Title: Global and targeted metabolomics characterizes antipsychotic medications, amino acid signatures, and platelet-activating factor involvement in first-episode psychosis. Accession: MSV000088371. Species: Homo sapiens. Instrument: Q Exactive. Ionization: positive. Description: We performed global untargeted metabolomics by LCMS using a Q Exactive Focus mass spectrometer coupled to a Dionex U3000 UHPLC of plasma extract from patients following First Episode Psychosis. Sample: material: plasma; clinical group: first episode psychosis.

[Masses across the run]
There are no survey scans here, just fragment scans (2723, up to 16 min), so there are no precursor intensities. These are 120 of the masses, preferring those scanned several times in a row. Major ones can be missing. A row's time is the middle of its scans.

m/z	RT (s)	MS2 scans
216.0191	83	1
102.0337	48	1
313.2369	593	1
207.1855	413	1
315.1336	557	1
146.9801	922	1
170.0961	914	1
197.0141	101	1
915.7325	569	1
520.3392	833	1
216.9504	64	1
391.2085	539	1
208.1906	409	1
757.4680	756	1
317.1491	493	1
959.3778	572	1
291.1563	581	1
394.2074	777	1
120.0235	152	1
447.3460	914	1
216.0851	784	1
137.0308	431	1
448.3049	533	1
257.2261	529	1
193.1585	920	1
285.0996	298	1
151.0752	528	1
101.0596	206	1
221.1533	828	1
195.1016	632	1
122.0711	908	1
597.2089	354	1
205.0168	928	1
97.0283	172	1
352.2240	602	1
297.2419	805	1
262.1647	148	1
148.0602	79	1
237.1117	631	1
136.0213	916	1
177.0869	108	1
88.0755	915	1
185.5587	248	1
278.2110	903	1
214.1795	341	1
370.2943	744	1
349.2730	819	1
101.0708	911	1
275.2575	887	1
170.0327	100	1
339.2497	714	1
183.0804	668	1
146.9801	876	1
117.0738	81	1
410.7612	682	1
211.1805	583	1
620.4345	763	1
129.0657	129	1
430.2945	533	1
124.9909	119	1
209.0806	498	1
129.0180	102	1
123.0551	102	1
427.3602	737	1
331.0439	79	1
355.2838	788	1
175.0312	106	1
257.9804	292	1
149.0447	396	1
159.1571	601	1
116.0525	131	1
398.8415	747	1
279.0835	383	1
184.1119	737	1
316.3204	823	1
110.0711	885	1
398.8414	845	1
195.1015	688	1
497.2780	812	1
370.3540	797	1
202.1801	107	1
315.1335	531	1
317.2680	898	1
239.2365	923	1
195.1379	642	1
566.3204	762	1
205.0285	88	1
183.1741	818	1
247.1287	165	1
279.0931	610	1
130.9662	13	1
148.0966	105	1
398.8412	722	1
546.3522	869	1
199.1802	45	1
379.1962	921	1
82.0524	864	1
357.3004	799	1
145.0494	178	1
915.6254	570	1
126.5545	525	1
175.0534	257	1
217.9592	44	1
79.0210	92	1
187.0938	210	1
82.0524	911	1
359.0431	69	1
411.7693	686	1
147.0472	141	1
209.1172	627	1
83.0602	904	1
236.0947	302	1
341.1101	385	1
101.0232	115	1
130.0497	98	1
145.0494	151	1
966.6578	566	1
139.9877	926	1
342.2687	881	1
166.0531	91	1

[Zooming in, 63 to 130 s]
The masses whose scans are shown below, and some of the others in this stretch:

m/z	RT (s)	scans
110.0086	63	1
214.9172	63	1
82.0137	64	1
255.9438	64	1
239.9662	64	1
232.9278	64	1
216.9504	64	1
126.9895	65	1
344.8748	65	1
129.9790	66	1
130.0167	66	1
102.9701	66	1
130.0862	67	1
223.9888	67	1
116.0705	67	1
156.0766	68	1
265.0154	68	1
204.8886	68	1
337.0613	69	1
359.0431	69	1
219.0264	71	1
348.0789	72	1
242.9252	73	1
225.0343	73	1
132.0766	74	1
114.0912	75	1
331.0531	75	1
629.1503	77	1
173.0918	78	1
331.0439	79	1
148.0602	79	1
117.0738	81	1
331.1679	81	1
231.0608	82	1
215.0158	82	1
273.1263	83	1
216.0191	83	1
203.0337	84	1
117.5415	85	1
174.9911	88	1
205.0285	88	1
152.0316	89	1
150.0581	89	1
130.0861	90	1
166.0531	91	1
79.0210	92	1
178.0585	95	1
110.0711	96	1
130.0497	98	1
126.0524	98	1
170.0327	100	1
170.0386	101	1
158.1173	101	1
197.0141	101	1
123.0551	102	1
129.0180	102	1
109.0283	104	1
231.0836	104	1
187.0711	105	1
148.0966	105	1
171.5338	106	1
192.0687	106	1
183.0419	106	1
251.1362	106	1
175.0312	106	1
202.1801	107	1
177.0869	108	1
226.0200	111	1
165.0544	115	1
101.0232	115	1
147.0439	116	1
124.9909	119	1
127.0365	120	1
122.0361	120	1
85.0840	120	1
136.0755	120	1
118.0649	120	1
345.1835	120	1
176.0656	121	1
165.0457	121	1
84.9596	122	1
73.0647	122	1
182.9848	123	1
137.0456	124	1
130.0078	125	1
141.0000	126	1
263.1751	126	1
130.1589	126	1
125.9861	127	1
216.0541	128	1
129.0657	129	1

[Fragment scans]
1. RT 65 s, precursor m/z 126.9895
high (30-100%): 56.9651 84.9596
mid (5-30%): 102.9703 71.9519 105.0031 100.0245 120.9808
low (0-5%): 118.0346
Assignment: Likely inorganic or metal-containing ion.

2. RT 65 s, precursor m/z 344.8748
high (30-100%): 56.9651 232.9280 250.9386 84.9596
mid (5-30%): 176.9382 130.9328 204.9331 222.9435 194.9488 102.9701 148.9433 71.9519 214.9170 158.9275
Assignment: Likely inorganic or metal-containing ion.

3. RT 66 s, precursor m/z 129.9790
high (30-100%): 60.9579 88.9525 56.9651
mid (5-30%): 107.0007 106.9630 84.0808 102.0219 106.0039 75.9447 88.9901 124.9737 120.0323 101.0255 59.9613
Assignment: Probably not a sample metabolite as such: nickel adduct ion, NiC3H6NO+. This scan alone may not settle the call.

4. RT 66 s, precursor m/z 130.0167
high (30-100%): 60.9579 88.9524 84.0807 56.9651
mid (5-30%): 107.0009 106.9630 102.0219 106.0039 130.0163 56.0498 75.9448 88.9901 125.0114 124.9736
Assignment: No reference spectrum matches. No confident formula. Losses from the precursor: CO to 102.0219.

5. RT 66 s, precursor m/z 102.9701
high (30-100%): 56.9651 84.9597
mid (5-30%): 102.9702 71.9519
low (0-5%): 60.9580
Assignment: Likely inorganic or metal-containing ion.

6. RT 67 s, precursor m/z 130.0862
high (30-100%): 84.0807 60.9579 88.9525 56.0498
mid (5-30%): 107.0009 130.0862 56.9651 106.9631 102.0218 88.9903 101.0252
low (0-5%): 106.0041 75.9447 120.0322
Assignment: Likely Pipecolic acid, O=C(O)C1CCCCN1 (C6H11NO2, [M+H]+). Some main peaks are unassigned, so the spectrum may be mixed.

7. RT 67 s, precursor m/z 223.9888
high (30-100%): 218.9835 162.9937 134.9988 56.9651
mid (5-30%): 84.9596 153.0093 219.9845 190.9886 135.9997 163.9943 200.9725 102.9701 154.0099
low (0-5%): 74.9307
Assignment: Likely inorganic or metal-containing ion.

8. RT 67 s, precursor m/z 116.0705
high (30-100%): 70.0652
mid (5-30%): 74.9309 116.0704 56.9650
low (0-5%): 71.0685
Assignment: Likely formula C5H9NO2 ([M+H]+, ion C5H10NO2+). Class: Carboxylic acids and derivatives. This scan alone may not settle the call.
Possible structures for C5H9NO2 [M+H]+ (probability): 0.35 Proline, O=C(O)C1CCCN1; 0.07 2-amino-3-methylbut-3-enoic acid, C=C(C)C(N)C(=O)O; 0.04 Allylglycine, C=CCC(N)C(=O)O; 0.54 other
Fragment ions: 70.0652 C4H8N+; 116.0704 precursor

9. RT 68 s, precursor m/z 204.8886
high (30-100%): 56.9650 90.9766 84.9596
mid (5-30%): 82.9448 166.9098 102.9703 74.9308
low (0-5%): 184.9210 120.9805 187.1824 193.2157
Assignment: Likely inorganic or metal-containing ion.

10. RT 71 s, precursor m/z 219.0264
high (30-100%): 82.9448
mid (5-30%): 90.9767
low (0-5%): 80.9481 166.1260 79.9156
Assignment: Likely inorganic or metal-containing ion. This scan alone may not settle the call.

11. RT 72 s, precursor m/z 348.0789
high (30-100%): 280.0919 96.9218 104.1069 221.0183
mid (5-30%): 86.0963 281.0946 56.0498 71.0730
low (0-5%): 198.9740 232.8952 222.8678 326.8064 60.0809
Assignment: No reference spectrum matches. No confident formula. Small ions: 104.1069 C5H14NO+, 86.0963 C5H12N+, 56.0498 C3H6N+.

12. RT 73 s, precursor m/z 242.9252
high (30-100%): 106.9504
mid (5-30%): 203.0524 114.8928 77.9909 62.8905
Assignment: Likely inorganic or metal-containing ion. This scan alone may not settle the call.

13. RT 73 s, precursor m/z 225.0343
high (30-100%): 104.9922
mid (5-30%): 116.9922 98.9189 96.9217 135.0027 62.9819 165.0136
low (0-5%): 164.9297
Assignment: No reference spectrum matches. Formula candidates: C7H14O4PS+, score 0.18.

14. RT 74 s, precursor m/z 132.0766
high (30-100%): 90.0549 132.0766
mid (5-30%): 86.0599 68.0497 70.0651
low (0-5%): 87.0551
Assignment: Likely Creatine, CN(CC(=O)O)C(=N)N (C4H9N3O2, [M+H]+). Class: Carboxylic acids and derivatives.
Possible structures for C4H9N3O2 [M+H]+ (probability): 0.87 Creatine, CN(CC(=O)O)C(=N)N; 0.13 other
Fragment ions: 87.0551 C3H7N2O+; 90.0549 C3H8NO2+; 132.0766 precursor

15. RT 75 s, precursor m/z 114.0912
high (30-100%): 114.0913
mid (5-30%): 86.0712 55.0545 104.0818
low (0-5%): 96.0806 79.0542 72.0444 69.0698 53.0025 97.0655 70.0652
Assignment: Composition C6H12NO+; not identified further.

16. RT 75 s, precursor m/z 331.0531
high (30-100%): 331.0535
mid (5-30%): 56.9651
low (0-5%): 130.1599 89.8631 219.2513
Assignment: Likely inorganic or metal-containing ion.

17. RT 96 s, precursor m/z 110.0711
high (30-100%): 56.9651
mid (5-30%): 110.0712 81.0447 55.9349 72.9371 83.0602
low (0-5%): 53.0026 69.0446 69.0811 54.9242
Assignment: Likely formula C5H7N3 ([M+H]+, ion C5H8N3+). Some main peaks are unassigned, so the spectrum may be mixed.

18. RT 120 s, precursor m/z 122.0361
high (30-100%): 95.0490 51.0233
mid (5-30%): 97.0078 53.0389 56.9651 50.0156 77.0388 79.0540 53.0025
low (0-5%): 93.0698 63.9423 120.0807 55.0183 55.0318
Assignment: Ion formula probably C5H9KN+. This ion alone may not settle the call. Some main peaks are unassigned, so the spectrum may be mixed.

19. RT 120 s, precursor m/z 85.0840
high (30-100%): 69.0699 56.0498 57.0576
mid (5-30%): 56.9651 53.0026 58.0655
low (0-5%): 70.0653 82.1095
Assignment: Likely formula C5H9N ([M+H]+, ion C5H10N+). The selected precursor is its M+1 isotope peak.

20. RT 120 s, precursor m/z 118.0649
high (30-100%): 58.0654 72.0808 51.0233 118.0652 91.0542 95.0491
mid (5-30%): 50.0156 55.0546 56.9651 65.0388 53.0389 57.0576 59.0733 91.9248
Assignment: Composition C8H8N+; not identified further.

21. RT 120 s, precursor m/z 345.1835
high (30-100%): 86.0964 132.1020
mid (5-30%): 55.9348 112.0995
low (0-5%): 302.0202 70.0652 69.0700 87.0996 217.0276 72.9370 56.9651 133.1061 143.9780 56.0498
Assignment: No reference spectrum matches. Formula candidates: C16H29N2O4S+, score 0.60. Top candidate: [M+H]+ of C16H28N2O4S. If C16H29N2O4S+: assigned product ions: 132.1020 C6H14NO2+, 86.0964 C5H12N+, 70.0652 C4H8N+.

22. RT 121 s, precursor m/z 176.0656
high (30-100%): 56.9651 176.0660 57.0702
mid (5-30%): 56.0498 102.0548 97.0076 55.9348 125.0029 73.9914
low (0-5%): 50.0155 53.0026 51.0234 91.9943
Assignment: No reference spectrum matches. No confident formula. Small ions: 102.0548 C4H8NO2+.

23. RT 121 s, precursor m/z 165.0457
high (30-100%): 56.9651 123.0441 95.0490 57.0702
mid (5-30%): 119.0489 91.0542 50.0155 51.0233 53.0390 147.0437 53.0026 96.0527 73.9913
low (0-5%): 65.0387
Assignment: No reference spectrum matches. No confident formula. Small ions: 91.0542 C7H7+, 53.0390 C4H5+, 51.0233 C4H3+.

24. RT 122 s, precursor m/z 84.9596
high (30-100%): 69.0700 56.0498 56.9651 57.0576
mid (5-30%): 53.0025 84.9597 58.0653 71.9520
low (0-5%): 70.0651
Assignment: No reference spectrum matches. No confident formula. Losses from the precursor: CO to 56.9651.

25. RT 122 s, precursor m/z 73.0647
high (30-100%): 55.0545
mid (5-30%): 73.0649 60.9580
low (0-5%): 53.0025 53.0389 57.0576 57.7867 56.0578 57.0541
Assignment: Likely formula C4H8O ([M+H]+, ion C4H9O+).
Possible structures for C4H8O [M+H]+ (probability): 0.34 Tetrahydrofuran, C1CCOC1; 0.08 Butanone, CCC(C)=O; 0.06 2-methylpropanal, CC(C)C=O; 0.03 Cyclobutanol, OC1CCC1; 0.49 other
Fragment ions: 55.0545 C4H7+; 73.0649 precursor

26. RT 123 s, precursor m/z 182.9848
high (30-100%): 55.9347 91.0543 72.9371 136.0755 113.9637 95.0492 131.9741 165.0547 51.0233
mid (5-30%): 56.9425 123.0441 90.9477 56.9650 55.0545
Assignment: Likely inorganic or metal-containing ion. This scan alone may not settle the call.

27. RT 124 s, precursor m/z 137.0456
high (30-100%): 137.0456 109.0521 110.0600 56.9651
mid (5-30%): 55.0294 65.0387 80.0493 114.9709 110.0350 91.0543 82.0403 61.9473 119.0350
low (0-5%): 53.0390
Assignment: Likely formula C5H4N4O ([M+H]+, ion C5H5N4O+).

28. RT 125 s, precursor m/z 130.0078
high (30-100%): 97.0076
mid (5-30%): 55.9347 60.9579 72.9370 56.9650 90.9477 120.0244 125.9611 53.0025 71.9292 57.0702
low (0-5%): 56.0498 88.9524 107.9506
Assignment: Likely inorganic or metal-containing ion.

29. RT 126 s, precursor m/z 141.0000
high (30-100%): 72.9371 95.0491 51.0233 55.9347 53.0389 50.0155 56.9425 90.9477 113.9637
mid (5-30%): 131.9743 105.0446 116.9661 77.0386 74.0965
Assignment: Composition C6H5O2S+; not identified further. Possibly formed in the source. Some main peaks are unassigned, so the spectrum may be mixed.

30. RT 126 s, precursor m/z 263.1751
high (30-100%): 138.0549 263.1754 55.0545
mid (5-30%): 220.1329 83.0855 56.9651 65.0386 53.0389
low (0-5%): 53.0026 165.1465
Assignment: Ion formula probably C15H23N2O2+.
Possible structures for C15H22N2O2 [M+H]+ (probability): 0.10 4-(2-aminoethoxy)-N-cyclohexylbenzamide, NCCOc1ccc(C(=O)NC2CCCCC2)cc1; 0.90 other
Fragment ions: 53.0026 C3HO+; 53.0389 C4H5+; 55.0545 C4H7+; 65.0386 C5H5+; 83.0855 C6H11+; 138.0549 C7H8NO2+; 220.1329 C13H18NO2+; 263.1754 precursor

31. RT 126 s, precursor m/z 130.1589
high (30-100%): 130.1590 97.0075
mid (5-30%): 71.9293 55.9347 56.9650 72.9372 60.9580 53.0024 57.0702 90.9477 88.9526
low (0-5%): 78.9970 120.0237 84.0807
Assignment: Ion formula probably C8H20N+. This spectrum alone may not be enough to confirm it. Some main peaks are unassigned, so the spectrum may be mixed.

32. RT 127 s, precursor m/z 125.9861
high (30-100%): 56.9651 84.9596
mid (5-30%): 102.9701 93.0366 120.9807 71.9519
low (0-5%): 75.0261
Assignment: Likely inorganic or metal-containing ion.

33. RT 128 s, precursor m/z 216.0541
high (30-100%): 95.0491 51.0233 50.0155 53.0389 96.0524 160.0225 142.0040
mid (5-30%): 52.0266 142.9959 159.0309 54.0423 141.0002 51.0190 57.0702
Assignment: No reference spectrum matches. No confident formula. Small ions: 95.0491 C6H7O+, 57.0702 C4H9+, 53.0389 C4H5+, 51.0233 C4H3+.

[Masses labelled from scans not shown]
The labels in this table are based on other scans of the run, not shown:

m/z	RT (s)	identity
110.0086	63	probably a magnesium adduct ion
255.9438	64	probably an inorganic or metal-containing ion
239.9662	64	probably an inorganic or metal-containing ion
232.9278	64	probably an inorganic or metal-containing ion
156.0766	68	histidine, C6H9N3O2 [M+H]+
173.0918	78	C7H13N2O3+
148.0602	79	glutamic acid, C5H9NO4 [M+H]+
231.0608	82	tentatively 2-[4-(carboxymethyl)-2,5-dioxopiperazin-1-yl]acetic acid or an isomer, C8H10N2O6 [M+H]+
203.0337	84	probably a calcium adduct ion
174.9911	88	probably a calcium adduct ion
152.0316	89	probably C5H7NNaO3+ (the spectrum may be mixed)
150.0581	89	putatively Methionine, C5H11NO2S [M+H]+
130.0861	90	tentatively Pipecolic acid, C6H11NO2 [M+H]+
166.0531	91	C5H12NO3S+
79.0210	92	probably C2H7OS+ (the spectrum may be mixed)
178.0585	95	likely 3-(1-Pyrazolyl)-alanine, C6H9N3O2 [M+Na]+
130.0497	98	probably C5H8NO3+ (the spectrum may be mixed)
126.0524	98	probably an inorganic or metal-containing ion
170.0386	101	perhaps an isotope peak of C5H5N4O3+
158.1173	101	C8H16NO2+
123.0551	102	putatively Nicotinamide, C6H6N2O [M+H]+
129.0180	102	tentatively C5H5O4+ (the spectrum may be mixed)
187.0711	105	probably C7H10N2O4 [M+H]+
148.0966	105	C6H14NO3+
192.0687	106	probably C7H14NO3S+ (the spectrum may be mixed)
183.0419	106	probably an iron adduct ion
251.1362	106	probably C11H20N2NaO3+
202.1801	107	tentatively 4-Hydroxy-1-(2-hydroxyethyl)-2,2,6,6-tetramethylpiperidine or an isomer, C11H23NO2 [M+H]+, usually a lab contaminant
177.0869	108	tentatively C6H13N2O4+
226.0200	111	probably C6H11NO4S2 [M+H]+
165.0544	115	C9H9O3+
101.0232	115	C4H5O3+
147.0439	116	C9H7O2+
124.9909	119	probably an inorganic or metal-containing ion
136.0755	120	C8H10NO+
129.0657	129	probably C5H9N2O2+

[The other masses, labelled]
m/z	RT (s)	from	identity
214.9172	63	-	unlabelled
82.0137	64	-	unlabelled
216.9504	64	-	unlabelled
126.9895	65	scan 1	probably an inorganic or metal-containing ion
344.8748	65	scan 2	probably an inorganic or metal-containing ion
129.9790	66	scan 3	probably a nickel adduct ion
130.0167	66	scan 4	unlabelled
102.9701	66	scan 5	probably an inorganic or metal-containing ion
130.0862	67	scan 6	likely Pipecolic acid, C6H11NO2 [M+H]+ (the spectrum may be mixed)
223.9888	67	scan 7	probably an inorganic or metal-containing ion
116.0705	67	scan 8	probably C5H9NO2 [M+H]+
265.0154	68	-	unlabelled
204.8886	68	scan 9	probably an inorganic or metal-containing ion
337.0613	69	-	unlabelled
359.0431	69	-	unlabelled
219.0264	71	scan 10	probably an inorganic or metal-containing ion
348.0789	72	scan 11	unlabelled
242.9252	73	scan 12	probably an inorganic or metal-containing ion
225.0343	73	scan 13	unlabelled
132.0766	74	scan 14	likely Creatine, C4H9N3O2 [M+H]+
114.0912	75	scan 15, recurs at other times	probably C6H12NO+ (perhaps background, or a peak's tail)
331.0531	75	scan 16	probably an inorganic or metal-containing ion
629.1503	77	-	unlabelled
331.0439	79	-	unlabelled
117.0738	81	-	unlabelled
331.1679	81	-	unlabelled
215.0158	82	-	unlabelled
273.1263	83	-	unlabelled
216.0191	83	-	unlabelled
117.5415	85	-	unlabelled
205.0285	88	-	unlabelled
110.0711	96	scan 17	probably C5H7N3 [M+H]+ (the spectrum may be mixed)
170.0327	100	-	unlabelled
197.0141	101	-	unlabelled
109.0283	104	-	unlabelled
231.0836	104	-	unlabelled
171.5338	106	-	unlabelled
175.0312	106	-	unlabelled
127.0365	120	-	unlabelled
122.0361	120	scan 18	tentatively C5H9KN+ (the spectrum may be mixed)
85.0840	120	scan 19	perhaps an isotope peak of C5H10N+
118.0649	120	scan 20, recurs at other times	probably C8H8N+ (perhaps background, or a peak's tail)
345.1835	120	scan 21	unlabelled
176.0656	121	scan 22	unlabelled
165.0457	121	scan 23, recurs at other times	unlabelled (perhaps background, or a peak's tail)
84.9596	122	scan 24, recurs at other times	unlabelled (perhaps background, or a peak's tail)
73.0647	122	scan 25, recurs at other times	probably C4H8O [M+H]+ (perhaps background, or a peak's tail)
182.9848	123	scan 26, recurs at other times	probably an inorganic or metal-containing ion (perhaps background, or a peak's tail)
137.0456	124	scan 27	probably C5H4N4O [M+H]+
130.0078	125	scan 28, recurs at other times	probably an inorganic or metal-containing ion (perhaps background, or a peak's tail)
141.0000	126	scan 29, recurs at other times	probably C6H5O2S+ (the spectrum may be mixed) (perhaps background, or a peak's tail)
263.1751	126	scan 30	tentatively C15H23N2O2+
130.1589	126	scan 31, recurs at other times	tentatively C8H20N+ (the spectrum may be mixed) (perhaps background, or a peak's tail)
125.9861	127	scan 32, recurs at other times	probably an inorganic or metal-containing ion (perhaps background, or a peak's tail)
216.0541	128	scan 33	unlabelled